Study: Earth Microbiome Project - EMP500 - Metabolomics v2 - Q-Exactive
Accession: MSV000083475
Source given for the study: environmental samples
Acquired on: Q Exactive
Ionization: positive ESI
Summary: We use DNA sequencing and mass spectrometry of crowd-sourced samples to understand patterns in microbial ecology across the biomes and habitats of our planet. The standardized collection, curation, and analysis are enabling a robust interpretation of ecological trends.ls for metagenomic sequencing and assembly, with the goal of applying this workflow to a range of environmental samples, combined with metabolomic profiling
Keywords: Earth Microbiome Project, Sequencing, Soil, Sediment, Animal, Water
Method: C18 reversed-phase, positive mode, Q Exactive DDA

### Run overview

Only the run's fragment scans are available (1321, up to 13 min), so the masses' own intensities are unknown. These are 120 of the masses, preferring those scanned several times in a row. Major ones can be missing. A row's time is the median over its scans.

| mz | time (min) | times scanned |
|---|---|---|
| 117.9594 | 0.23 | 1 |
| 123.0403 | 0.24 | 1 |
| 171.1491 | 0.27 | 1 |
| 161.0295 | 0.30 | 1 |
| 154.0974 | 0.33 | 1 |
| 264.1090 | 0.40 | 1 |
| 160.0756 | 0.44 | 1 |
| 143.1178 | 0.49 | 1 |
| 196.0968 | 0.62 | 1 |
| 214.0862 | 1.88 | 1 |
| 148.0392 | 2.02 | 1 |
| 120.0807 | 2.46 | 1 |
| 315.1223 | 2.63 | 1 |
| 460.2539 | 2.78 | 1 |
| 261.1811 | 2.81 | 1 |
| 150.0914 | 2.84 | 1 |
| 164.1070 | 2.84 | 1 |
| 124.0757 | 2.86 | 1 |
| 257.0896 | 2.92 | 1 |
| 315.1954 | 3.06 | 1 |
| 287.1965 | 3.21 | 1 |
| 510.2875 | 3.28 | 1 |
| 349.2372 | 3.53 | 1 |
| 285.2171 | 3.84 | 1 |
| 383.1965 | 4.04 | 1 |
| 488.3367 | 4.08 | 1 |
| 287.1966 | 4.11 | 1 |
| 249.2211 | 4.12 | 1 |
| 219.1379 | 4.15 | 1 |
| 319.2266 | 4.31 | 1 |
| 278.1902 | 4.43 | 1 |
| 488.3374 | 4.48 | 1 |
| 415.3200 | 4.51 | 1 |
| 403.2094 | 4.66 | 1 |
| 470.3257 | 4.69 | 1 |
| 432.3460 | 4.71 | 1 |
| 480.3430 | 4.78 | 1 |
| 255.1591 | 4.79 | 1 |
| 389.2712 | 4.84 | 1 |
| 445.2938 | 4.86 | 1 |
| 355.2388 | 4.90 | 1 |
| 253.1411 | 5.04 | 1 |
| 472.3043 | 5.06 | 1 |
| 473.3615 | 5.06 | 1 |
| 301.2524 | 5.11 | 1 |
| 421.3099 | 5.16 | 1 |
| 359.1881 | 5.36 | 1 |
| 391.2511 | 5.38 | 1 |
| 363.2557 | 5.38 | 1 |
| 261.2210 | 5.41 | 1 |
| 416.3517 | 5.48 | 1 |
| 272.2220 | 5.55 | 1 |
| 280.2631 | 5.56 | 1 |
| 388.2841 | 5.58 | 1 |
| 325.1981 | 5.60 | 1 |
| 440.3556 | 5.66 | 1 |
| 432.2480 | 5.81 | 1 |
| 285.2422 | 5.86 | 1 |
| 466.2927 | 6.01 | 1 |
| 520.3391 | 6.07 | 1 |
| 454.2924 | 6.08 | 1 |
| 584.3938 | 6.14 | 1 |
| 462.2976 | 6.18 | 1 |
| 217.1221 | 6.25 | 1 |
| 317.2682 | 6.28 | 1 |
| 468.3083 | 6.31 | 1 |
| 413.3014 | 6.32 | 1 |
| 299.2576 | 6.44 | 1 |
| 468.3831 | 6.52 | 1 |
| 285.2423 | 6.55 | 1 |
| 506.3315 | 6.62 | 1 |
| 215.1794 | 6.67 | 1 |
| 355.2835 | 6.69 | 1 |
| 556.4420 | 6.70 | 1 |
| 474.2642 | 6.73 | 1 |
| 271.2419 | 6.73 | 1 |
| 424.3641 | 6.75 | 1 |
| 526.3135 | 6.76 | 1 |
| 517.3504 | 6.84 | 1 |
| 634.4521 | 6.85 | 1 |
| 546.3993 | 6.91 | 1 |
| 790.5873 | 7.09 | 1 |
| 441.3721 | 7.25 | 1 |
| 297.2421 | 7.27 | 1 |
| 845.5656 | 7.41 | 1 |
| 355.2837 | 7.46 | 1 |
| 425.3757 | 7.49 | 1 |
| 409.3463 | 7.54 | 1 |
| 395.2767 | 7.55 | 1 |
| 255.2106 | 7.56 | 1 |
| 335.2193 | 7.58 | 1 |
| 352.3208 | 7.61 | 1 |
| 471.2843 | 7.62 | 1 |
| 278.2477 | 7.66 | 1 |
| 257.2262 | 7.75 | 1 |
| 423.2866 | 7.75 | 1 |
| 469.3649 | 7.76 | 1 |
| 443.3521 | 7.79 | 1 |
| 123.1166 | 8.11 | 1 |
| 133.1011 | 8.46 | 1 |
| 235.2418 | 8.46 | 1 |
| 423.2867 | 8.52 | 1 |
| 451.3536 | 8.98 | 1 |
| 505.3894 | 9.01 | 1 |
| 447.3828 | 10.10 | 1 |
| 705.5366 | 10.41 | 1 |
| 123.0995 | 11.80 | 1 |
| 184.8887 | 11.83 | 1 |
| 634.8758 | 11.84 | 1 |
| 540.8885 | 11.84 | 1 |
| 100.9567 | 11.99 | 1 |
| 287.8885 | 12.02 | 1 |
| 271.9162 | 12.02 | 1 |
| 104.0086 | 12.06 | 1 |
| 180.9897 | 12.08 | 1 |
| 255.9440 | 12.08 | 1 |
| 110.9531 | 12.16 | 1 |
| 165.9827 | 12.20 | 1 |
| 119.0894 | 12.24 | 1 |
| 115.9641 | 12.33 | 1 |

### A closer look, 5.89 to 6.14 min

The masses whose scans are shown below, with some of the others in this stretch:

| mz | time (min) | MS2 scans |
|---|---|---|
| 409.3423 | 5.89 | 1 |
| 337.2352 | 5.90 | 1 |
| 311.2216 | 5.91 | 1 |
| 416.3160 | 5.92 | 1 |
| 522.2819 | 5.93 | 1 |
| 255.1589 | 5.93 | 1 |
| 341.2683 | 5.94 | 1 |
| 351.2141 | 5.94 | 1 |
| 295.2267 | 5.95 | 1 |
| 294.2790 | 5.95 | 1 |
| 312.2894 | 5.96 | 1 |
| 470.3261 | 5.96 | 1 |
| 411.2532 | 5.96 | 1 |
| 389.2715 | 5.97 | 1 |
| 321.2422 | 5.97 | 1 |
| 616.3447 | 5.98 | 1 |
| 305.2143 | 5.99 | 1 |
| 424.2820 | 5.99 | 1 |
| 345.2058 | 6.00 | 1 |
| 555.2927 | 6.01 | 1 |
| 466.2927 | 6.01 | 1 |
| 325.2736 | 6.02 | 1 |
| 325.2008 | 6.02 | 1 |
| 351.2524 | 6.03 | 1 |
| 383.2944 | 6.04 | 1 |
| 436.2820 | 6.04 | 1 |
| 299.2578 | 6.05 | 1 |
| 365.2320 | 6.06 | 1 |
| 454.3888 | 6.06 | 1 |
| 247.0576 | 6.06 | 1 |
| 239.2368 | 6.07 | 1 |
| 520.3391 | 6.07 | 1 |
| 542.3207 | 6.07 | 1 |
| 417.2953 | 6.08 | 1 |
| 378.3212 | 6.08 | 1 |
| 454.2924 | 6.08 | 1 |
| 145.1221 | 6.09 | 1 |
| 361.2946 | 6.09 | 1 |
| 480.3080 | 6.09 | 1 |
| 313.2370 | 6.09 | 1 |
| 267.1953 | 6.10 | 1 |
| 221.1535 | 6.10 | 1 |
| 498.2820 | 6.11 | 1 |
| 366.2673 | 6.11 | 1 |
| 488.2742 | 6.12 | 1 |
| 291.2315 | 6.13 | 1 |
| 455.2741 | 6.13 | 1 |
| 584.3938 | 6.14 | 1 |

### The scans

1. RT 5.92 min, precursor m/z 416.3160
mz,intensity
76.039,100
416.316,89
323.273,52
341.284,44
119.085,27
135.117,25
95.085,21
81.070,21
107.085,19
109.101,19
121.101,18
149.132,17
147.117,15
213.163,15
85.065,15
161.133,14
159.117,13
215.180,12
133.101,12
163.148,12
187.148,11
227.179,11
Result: Putatively Glycolithocholic acid (C26H43NO4, [M+H-H2O]+): CC(CCC(=O)NCC(=O)O)C1CCC2C3CCC4CC(O)CCC4(C)C3CCC12C Stereochemistry is not determined.
Fragment ions: 76.039 C2H6NO2+; 81.070 C6H9+; 85.065 C5H9O+; 95.085 C7H11+; 107.085 C8H11+; 109.101 C8H13+; 119.085 C9H11+; 133.101 C10H13+; 135.117 C10H15+; 147.117 C11H15+; 149.132 C11H17+; 159.117 C12H15+; 161.133 C12H17+; 163.148 C12H19+; 187.148 C14H19+; 213.163 C16H21+; 215.180 C16H23+; 227.179 C17H23+; 323.273 C24H35+; 341.284 C24H37O+; 416.316 C26H42NO3+ (precursor)

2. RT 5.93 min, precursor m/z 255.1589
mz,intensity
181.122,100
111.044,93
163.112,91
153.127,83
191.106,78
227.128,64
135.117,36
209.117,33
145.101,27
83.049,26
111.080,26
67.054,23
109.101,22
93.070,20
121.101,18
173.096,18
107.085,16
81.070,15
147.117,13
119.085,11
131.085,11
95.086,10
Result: C14H23O4+; most likely C14H22O4 as [M+H]+. No structure assigned. (p = 0.97).
Fragment ions: 67.054 C5H7+; 81.070 C6H9+; 83.049 C5H7O+; 93.070 C7H9+; 95.086 C7H11+; 107.085 C8H11+; 109.101 C8H13+; 111.044 C6H7O2+; 111.080 C7H11O+; 119.085 C9H11+; 131.085 C10H11+; 135.117 C10H15+; 145.101 C11H13+; 147.117 C11H15+; 153.127 C10H17O+; 163.112 C11H15O+; 173.096 C12H13O+; 181.122 C11H17O2+; 191.106 C12H15O2+; 209.117 C12H17O3+; 227.128 C12H19O4+
Structure candidates for C14H22O4 [M+H]+, most likely first: ethyl 7-(3-hydroxy-5-oxocyclopenten-1-yl)heptanoate, CCOC(=O)CCCCCCC1=CC(O)CC1=O, p=0.06; ethyl 7-(2,5-dioxocyclopentyl)heptanoate, CCOC(=O)CCCCCCC1C(=O)CCC1=O, p=0.06; none of these, p=0.88

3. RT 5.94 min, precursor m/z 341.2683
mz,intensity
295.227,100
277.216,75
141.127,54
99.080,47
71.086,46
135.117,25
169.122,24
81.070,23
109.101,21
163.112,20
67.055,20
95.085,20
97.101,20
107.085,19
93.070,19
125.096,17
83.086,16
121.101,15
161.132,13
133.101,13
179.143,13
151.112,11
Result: C20H37O4+; most likely C20H36O4 as [M+H]+. No structure assigned. (p = 0.92).
Fragment ions: 67.055 C5H7+; 71.086 C5H11+; 81.070 C6H9+; 83.086 C6H11+; 93.070 C7H9+; 95.085 C7H11+; 97.101 C7H13+; 99.080 C6H11O+; 107.085 C8H11+; 109.101 C8H13+; 125.096 C8H13O+; 133.101 C10H13+; 135.117 C10H15+; 141.127 C9H17O+; 151.112 C10H15O+; 161.132 C12H17+; 163.112 C11H15O+; 169.122 C10H17O2+; 179.143 C12H19O+; 277.216 C18H29O2+; 295.227 C18H31O3+

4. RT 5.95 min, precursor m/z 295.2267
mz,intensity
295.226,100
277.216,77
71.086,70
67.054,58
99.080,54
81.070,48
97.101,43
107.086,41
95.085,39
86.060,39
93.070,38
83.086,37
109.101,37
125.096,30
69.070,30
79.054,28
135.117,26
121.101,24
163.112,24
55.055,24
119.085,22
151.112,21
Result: Composition C18H31O3+; not identified further. (p = 1.00). Class: Fatty Acyls.
Fragment ions: 55.055 C4H7+; 67.054 C5H7+; 69.070 C5H9+; 71.086 C5H11+; 79.054 C6H7+; 81.070 C6H9+; 83.086 C6H11+; 93.070 C7H9+; 95.085 C7H11+; 97.101 C7H13+; 99.080 C6H11O+; 107.086 C8H11+; 109.101 C8H13+; 119.085 C9H11+; 125.096 C8H13O+; 135.117 C10H15+; 151.112 C10H15O+; 163.112 C11H15O+; 277.216 C18H29O2+; 295.226 C18H31O3+ (precursor)

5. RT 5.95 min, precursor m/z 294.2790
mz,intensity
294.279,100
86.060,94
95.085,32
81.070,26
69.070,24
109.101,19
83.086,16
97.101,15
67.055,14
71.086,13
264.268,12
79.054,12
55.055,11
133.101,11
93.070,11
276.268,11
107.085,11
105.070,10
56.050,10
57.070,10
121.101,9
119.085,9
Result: Composition C19H36NO+; not identified further. (p = 0.99).
Fragment ions: 55.055 C4H7+; 56.050 C3H6N+; 57.070 C4H9+; 67.055 C5H7+; 69.070 C5H9+; 71.086 C5H11+; 79.054 C6H7+; 81.070 C6H9+; 83.086 C6H11+; 86.060 C4H8NO+; 93.070 C7H9+; 95.085 C7H11+; 97.101 C7H13+; 105.070 C8H9+; 107.085 C8H11+; 109.101 C8H13+; 119.085 C9H11+; 133.101 C10H13+; 264.268 C18H34N+; 276.268 C19H34N+; 294.279 C19H36NO+ (precursor)

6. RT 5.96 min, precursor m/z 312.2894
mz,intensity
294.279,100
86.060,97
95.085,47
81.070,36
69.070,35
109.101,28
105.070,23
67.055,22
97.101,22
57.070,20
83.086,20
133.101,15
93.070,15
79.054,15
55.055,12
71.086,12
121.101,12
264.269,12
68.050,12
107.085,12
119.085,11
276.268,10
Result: A weak lead: SPB 19:2;O2, C19H37NO2, [M+H]+. (p = 0.87).
Fragment ions: 55.055 C4H7+; 57.070 C4H9+; 67.055 C5H7+; 68.050 C4H6N+; 69.070 C5H9+; 71.086 C5H11+; 79.054 C6H7+; 81.070 C6H9+; 83.086 C6H11+; 86.060 C4H8NO+; 93.070 C7H9+; 95.085 C7H11+; 97.101 C7H13+; 105.070 C8H9+; 107.085 C8H11+; 109.101 C8H13+; 119.085 C9H11+; 133.101 C10H13+; 264.269 C18H34N+; 276.268 C19H34N+; 294.279 C19H36NO+

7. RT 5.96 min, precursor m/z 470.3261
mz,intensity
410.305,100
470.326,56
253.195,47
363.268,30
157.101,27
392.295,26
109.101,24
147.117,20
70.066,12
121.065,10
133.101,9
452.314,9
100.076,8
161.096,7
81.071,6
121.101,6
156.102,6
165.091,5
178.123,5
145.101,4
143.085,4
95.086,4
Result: Composition C29H44NO4+; not identified further. (p = 0.99). Class: Steroids and steroid derivatives.
Fragment ions: 100.076 C5H10NO+; 109.101 C8H13+; 121.065 C8H9O+; 133.101 C10H13+; 145.101 C11H13+; 147.117 C11H15+; 156.102 C8H14NO2+; 157.101 C12H13+; 161.096 C11H13O+; 165.091 C10H13O2+; 178.123 C11H16NO+; 253.195 C19H25+; 363.268 C26H35O+; 392.295 C27H38NO+; 410.305 C27H40NO2+; 452.314 C29H42NO3+; 470.326 C29H44NO4+ (precursor)

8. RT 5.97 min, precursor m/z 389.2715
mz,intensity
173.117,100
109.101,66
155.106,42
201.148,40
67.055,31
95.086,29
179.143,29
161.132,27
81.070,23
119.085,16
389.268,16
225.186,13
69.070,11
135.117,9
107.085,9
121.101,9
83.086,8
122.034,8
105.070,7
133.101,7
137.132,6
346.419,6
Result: Formula C21H40O4S ([M+H]+), rings plus double bonds: 2. No structure assigned.
Fragment ions: 67.055 C5H7+; 69.070 C5H9+; 81.070 C6H9+; 83.086 C6H11+; 95.086 C7H11+; 105.070 C8H9+; 107.085 C8H11+; 109.101 C8H13+; 119.085 C9H11+; 133.101 C10H13+; 135.117 C10H15+; 137.132 C10H17+; 155.106 C9H15O2+; 161.132 C12H17+; 173.117 C9H17O3+; 179.143 C12H19O+; 201.148 C11H21O3+; 225.186 C14H25O2+; 389.268 C21H41O4S+ (precursor)

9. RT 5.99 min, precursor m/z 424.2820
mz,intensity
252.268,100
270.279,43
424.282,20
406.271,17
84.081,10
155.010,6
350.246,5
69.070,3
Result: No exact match. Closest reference: LPE O-16:1 ([M+H]+ 438.2979), shifted by -14.0157 (-CH2). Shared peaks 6, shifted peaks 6. Formula C20H42NO6P, [M+H]+. Reads as one CH2 fewer (demethylated form or lower homolog).
Fragment ions: 69.070 C5H9+; 84.081 C5H10N+; 155.010 C3H8O5P+; 252.268 C17H34N+; 270.279 C17H36NO+; 350.246 C17H37NO4P+; 406.271 C20H41NO5P+; 424.282 C20H43NO6P+ (precursor)

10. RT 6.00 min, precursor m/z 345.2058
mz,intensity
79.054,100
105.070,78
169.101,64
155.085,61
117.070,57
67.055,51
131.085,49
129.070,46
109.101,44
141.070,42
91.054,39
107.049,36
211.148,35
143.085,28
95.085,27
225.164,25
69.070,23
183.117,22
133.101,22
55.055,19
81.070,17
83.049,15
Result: Composition C21H29O4+; not identified further. (p = 1.00).
Fragment ions: 55.055 C4H7+; 67.055 C5H7+; 69.070 C5H9+; 79.054 C6H7+; 81.070 C6H9+; 83.049 C5H7O+; 91.054 C7H7+; 95.085 C7H11+; 105.070 C8H9+; 107.049 C7H7O+; 109.101 C8H13+; 117.070 C9H9+; 129.070 C10H9+; 131.085 C10H11+; 133.101 C10H13+; 141.070 C11H9+; 143.085 C11H11+; 155.085 C12H11+; 169.101 C13H13+; 183.117 C14H15+; 211.148 C16H19+; 225.164 C17H21+

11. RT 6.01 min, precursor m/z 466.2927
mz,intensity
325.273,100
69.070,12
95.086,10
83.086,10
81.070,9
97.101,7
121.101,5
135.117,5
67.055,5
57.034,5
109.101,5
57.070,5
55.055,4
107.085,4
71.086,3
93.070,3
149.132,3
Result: Lipid: LPE 17:1 (C22H44NO7P, [M+H]+).
Fragment ions: 55.055 C4H7+; 57.034 C3H5O+; 57.070 C4H9+; 67.055 C5H7+; 69.070 C5H9+; 81.070 C6H9+; 83.086 C6H11+; 95.086 C7H11+; 97.101 C7H13+; 109.101 C8H13+; 135.117 C10H15+; 325.273 C20H37O3+

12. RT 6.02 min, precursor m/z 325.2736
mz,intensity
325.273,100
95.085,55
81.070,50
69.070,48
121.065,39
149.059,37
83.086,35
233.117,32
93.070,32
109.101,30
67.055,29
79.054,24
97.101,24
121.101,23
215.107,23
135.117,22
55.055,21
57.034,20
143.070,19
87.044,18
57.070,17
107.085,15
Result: Composition C20H37O3+; not identified further. (p = 0.90).
Fragment ions: 55.055 C4H7+; 57.034 C3H5O+; 57.070 C4H9+; 67.055 C5H7+; 69.070 C5H9+; 79.054 C6H7+; 81.070 C6H9+; 83.086 C6H11+; 87.044 C4H7O2+; 93.070 C7H9+; 95.085 C7H11+; 97.101 C7H13+; 107.085 C8H11+; 109.101 C8H13+; 121.065 C8H9O+; 135.117 C10H15+; 143.070 C7H11O3+; 325.273 C20H37O3+ (precursor)

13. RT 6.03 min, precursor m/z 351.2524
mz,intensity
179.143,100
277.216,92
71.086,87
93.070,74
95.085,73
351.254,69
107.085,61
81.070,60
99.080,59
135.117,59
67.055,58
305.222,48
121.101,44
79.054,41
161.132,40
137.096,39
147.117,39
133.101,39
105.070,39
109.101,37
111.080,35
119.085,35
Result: Composition C21H35O4+; not identified further. (p = 1.00).
Fragment ions: 67.055 C5H7+; 71.086 C5H11+; 79.054 C6H7+; 81.070 C6H9+; 93.070 C7H9+; 95.085 C7H11+; 99.080 C6H11O+; 105.070 C8H9+; 107.085 C8H11+; 109.101 C8H13+; 111.080 C7H11O+; 119.085 C9H11+; 133.101 C10H13+; 135.117 C10H15+; 137.096 C9H13O+; 147.117 C11H15+; 161.132 C12H17+; 179.143 C12H19O+; 277.216 C18H29O2+; 351.254 C21H35O4+ (precursor)

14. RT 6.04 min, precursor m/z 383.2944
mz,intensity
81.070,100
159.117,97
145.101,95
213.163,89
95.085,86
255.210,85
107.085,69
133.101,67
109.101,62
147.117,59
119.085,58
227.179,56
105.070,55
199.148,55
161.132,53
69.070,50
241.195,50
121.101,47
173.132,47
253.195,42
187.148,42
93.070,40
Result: Composition C26H39O2+; not identified further. (p = 1.00). Class: Steroids and steroid derivatives.
Fragment ions: 69.070 C5H9+; 81.070 C6H9+; 93.070 C7H9+; 95.085 C7H11+; 105.070 C8H9+; 107.085 C8H11+; 109.101 C8H13+; 119.085 C9H11+; 133.101 C10H13+; 145.101 C11H13+; 147.117 C11H15+; 159.117 C12H15+; 161.132 C12H17+; 173.132 C13H17+; 187.148 C14H19+; 199.148 C15H19+; 213.163 C16H21+; 227.179 C17H23+; 241.195 C18H25+; 253.195 C19H25+; 255.210 C19H27+

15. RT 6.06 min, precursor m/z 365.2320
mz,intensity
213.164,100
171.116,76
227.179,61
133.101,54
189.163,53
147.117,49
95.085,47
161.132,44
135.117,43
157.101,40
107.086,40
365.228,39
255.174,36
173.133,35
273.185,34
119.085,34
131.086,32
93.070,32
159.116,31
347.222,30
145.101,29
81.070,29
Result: Composition C21H33O5+; not identified further. This ion alone may not settle the call. (p = 0.90).
Fragment ions: 81.070 C6H9+; 93.070 C7H9+; 95.085 C7H11+; 107.086 C8H11+; 119.085 C9H11+; 131.086 C10H11+; 133.101 C10H13+; 135.117 C10H15+; 145.101 C11H13+; 147.117 C11H15+; 157.101 C12H13+; 159.116 C12H15+; 161.132 C12H17+; 171.116 C13H15+; 173.133 C13H17+; 189.163 C14H21+; 213.164 C16H21+; 227.179 C17H23+; 255.174 C18H23O+; 273.185 C18H25O2+; 347.222 C21H31O4+; 365.228 C21H33O5+ (precursor)

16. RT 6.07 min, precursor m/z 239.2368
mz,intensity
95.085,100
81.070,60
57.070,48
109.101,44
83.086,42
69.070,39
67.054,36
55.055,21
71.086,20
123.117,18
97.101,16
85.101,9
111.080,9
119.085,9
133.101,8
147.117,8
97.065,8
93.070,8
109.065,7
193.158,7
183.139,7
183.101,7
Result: Composition C16H31O+; not identified further. (p = 1.00).
Fragment ions: 55.055 C4H7+; 57.070 C4H9+; 67.054 C5H7+; 69.070 C5H9+; 71.086 C5H11+; 81.070 C6H9+; 83.086 C6H11+; 85.101 C6H13+; 93.070 C7H9+; 95.085 C7H11+; 97.065 C6H9O+; 97.101 C7H13+; 109.101 C8H13+; 111.080 C7H11O+; 123.117 C9H15+

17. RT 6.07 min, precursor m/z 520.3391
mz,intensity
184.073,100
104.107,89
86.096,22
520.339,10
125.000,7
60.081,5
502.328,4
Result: Level 3: LPC 18:2 | C26H50NO7P | [M+H]+. The chain is known only by its carbons and double bonds.
Fragment ions: 60.081 C3H10N+; 86.096 C5H12N+; 104.107 C5H14NO+; 125.000 C2H6O4P+; 184.073 C5H15NO4P+; 520.339 C26H51NO7P+ (precursor)

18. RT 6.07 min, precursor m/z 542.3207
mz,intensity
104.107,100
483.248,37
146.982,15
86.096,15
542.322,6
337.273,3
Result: Comes out with scan 17, and the two masses fit one molecule, C26H50NO7P, as [M+H]+ there and [M+Na]+ here. That would make the ion C26H50NNaO7P+.
Fragment ions: 86.096 C5H12N+; 104.107 C5H14NO+; 146.982 C2H5NaO4P+; 483.248 C23H41NaO7P+; 542.322 C26H50NNaO7P+ (precursor)

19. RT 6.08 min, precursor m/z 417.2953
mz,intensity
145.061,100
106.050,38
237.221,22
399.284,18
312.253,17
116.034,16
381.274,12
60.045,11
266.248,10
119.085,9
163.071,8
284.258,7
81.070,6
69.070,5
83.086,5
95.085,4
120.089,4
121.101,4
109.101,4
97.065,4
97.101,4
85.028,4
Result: C21H41N2O6+; most likely C21H40N2O6 as [M+H]+. No structure assigned. (p = 0.98). Class: Carboxylic acids and derivatives.
Fragment ions: 60.045 C2H6NO+; 69.070 C5H9+; 81.070 C6H9+; 83.086 C6H11+; 95.085 C7H11+; 106.050 C3H8NO3+; 116.034 C4H6NO3+; 119.085 C9H11+; 145.061 C5H9N2O3+; 163.071 C5H11N2O4+; 237.221 C16H29O+; 266.248 C17H32NO+; 284.258 C17H34NO2+; 312.253 C18H34NO3+; 381.274 C21H37N2O4+; 399.284 C21H39N2O5+
Structure candidates for C21H40N2O6 [M+H]+, most likely first: CCCCCCCCCCCCCC(O)CC(=O)NCC(=O)NC(CO)C(=O)O (in silico), p=0.15; CC(C)CCCCCCCCCCC(O)CC(=O)NCC(=O)NC(CO)C(=O)O (in silico), p=0.06; none of these, p=0.79

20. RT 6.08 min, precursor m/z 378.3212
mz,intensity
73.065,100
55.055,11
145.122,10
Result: Composition C20H44NO5+; not identified further. (p = 0.98).
Fragment ions: 55.055 C4H7+; 73.065 C4H9O+; 145.122 C8H17O2+
Structure candidates, most likely first: 1,6,11,16,21-pentaoxacyclopentacosane, C1CCOCCCCOCCCCOCCCCOCCCCOC1 as [M+NH4]+, p=0.49; 4-[4-[4-[4-(4-aminobutoxy)butoxy]butoxy]butoxy]butan-1-ol, NCCCCOCCCCOCCCCOCCCCOCCCCO as [M+H]+, p=0.06; none of these, p=0.45

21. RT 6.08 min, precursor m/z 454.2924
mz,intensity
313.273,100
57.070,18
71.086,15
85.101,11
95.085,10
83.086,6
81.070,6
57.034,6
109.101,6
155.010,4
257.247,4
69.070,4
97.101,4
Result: Lipid: LPE 16:0 (C21H44NO7P, [M+H]+).
Fragment ions: 57.034 C3H5O+; 57.070 C4H9+; 69.070 C5H9+; 71.086 C5H11+; 81.070 C6H9+; 83.086 C6H11+; 85.101 C6H13+; 95.085 C7H11+; 97.101 C7H13+; 109.101 C8H13+; 155.010 C3H8O5P+; 257.247 C16H33O2+; 313.273 C19H37O3+

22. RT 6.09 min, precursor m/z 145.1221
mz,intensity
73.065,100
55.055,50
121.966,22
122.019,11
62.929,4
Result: Composition C8H17O2+; not identified further. (p = 0.94).
Fragment ions: 55.055 C4H7+; 73.065 C4H9O+

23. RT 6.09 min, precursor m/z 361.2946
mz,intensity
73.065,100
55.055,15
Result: Composition C20H41O5+; not identified further. (p = 0.98).
Fragment ions: 55.055 C4H7+; 73.065 C4H9O+

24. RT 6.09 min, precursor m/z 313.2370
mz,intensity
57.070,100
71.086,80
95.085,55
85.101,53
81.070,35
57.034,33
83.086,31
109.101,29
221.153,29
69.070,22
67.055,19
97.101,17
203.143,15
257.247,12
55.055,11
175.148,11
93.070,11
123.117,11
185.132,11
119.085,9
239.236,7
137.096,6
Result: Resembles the [M+H-H2O]+ spectrum of MG 12:0 (m/z 257.2111); the precursor differs by +C3H4O. (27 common, 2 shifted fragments) Ion formula C18H33O4+. The link is tentative.
Fragment ions: 55.055 C4H7+; 57.034 C3H5O+; 57.070 C4H9+; 67.055 C5H7+; 69.070 C5H9+; 71.086 C5H11+; 81.070 C6H9+; 83.086 C6H11+; 85.101 C6H13+; 93.070 C7H9+; 95.085 C7H11+; 97.101 C7H13+; 109.101 C8H13+; 119.085 C9H11+; 123.117 C9H15+; 137.096 C9H13O+

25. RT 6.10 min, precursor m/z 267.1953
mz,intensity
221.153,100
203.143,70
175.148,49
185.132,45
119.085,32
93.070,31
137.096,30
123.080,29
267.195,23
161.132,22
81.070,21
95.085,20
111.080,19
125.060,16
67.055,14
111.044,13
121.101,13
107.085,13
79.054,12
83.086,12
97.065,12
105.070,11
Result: Composition C16H27O3+; not identified further. (p = 0.99).
Fragment ions: 67.055 C5H7+; 79.054 C6H7+; 81.070 C6H9+; 83.086 C6H11+; 93.070 C7H9+; 95.085 C7H11+; 97.065 C6H9O+; 105.070 C8H9+; 107.085 C8H11+; 111.044 C6H7O2+; 111.080 C7H11O+; 119.085 C9H11+; 123.080 C8H11O+; 125.060 C7H9O2+; 137.096 C9H13O+; 161.132 C12H17+; 175.148 C13H19+; 185.132 C14H17+; 203.143 C14H19O+; 221.153 C14H21O2+; 267.195 C16H27O3+ (precursor)

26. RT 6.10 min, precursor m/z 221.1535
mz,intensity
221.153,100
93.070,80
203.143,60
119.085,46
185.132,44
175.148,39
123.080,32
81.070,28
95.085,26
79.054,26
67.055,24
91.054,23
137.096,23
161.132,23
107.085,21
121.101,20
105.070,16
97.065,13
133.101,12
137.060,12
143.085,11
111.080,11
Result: Composition C14H21O2+; not identified further. (p = 0.99).
Fragment ions: 67.055 C5H7+; 79.054 C6H7+; 81.070 C6H9+; 91.054 C7H7+; 93.070 C7H9+; 95.085 C7H11+; 97.065 C6H9O+; 105.070 C8H9+; 107.085 C8H11+; 111.080 C7H11O+; 119.085 C9H11+; 123.080 C8H11O+; 133.101 C10H13+; 137.060 C8H9O2+; 137.096 C9H13O+; 143.085 C11H11+; 161.132 C12H17+; 175.148 C13H19+; 185.132 C14H17+; 203.143 C14H19O+; 221.153 C14H21O2+ (precursor)

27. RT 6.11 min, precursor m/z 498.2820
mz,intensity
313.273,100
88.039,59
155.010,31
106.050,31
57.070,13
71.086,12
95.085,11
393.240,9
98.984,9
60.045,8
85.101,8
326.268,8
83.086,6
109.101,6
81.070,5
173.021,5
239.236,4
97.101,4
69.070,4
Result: A weak lead: LPS 16:0, C22H44NO9P, [M+H]+. (p = 0.61).
Fragment ions: 57.070 C4H9+; 60.045 C2H6NO+; 71.086 C5H11+; 81.070 C6H9+; 83.086 C6H11+; 85.101 C6H13+; 88.039 C3H6NO2+; 95.085 C7H11+; 98.984 H4O4P+; 106.050 C3H8NO3+; 109.101 C8H13+; 155.010 C3H8O5P+; 173.021 C3H10O6P+; 313.273 C19H37O3+; 326.268 C19H36NO3+; 393.240 C19H38O6P+

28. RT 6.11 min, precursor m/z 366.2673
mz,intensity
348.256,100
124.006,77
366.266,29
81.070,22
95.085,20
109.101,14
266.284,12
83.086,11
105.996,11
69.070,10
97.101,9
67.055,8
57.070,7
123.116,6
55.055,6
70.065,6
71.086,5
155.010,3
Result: C18H40NO4S+; most likely C18H39NO4S as [M+H]+. No structure assigned. (p = 0.98). Class: Organic sulfonic acids and derivatives.
Fragment ions: 55.055 C4H7+; 57.070 C4H9+; 67.055 C5H7+; 69.070 C5H9+; 70.065 C4H8N+; 71.086 C5H11+; 81.070 C6H9+; 83.086 C6H11+; 95.085 C7H11+; 97.101 C7H13+; 105.996 C2H4NO2S+; 109.101 C8H13+; 123.116 C9H15+; 124.006 C2H6NO3S+; 266.284 C18H36N+; 348.256 C18H38NO3S+; 366.266 C18H40NO4S+ (precursor)
Structure candidates for C18H39NO4S [M+H]+, most likely first: 2-amino-3-hydroxy-octadecane-1-sulfonate, CCCCCCCCCCCCCCCC(O)C(N)CS(=O)(=O)O, p=0.49; none of these, p=0.51

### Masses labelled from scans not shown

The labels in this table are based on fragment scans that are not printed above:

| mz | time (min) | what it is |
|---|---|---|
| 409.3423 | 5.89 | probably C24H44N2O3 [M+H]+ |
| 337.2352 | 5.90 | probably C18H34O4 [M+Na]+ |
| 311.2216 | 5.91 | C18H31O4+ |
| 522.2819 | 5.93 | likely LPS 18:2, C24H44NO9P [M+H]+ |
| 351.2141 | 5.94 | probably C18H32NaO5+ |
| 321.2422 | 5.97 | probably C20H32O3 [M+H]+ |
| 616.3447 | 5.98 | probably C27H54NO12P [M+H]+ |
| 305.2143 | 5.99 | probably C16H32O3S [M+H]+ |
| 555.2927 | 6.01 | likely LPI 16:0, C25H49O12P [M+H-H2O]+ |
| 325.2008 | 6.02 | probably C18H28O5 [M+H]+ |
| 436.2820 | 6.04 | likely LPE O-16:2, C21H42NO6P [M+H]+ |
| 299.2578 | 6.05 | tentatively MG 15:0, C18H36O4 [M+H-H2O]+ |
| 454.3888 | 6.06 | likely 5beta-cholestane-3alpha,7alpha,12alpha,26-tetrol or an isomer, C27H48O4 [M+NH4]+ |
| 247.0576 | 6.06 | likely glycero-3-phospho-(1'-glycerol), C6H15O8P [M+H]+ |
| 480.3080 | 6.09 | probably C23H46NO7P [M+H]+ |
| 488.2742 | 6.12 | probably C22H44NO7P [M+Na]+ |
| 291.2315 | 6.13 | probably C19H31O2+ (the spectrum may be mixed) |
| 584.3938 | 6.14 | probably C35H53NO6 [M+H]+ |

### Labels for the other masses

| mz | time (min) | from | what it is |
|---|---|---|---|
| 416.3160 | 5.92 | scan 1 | putatively Glycolithocholic acid, C26H43NO4 [M+H-H2O]+ |
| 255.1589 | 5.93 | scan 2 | probably C14H22O4 [M+H]+ |
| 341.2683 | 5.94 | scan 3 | probably C20H36O4 [M+H]+ |
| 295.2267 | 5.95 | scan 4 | C18H31O3+ |
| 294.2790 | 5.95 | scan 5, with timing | probably [M+H-H2O]+ of the molecule that gives 312.2894 (tentatively SPB 19:2;O2) |
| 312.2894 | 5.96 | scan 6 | tentatively SPB 19:2;O2, C19H37NO2 [M+H]+ |
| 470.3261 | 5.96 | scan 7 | C29H44NO4+ |
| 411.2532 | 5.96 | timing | probably [M+Na]+ of the molecule that gives 389.2715 (C21H40O4S) |
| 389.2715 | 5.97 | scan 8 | probably C21H40O4S [M+H]+ |
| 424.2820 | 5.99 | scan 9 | probably C20H42NO6P [M+H]+ |
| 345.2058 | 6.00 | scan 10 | C21H29O4+ |
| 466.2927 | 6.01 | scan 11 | LPE 17:1, C22H44NO7P [M+H]+ |
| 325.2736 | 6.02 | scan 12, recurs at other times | C20H37O3+ (perhaps background, or a peak's tail) |
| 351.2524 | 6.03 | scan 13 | C21H35O4+ |
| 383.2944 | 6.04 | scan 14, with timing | C26H39O2+, though it may just be [M+NH4]+ of the molecule that gives 366.2673 (C18H39NO4S) |
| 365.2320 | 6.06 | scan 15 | probably C21H33O5+ |
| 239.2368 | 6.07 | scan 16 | C16H31O+ |
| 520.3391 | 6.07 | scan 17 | LPC 18:2, C26H50NO7P [M+H]+ |
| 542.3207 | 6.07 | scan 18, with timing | probably [M+Na]+ of the molecule that gives 520.3391 (LPC 18:2) |
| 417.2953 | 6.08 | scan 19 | probably C21H40N2O6 [M+H]+ |
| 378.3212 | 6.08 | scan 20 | C20H44NO5+ |
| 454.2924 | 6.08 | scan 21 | LPE 16:0, C21H44NO7P [M+H]+ |
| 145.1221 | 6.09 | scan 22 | C8H17O2+ |
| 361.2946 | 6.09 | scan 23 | C20H41O5+ |
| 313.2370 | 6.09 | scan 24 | C18H33O4+ |
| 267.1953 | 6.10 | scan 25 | C16H27O3+ |
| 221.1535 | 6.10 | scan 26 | C14H21O2+ |
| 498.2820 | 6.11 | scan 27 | tentatively LPS 16:0, C22H44NO9P [M+H]+ |
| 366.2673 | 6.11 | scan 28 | probably C18H39NO4S [M+H]+ |
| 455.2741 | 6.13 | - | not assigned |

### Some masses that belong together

- At 5.96 min, 2 masses probably come from one molecule, tentatively SPB 19:2;O2 (C19H37NO2): 312.2894 [M+H]+ and 294.2790 [M+H-H2O]+.
- At 5.97 min, 2 masses probably come from one molecule, C21H40O4S: 389.2715 [M+H]+ and 411.2532 [M+Na]+.
- At 6.07 min, 2 masses probably come from one molecule, LPC 18:2 (C26H50NO7P): 520.3391 [M+H]+ and 542.3207 [M+Na]+.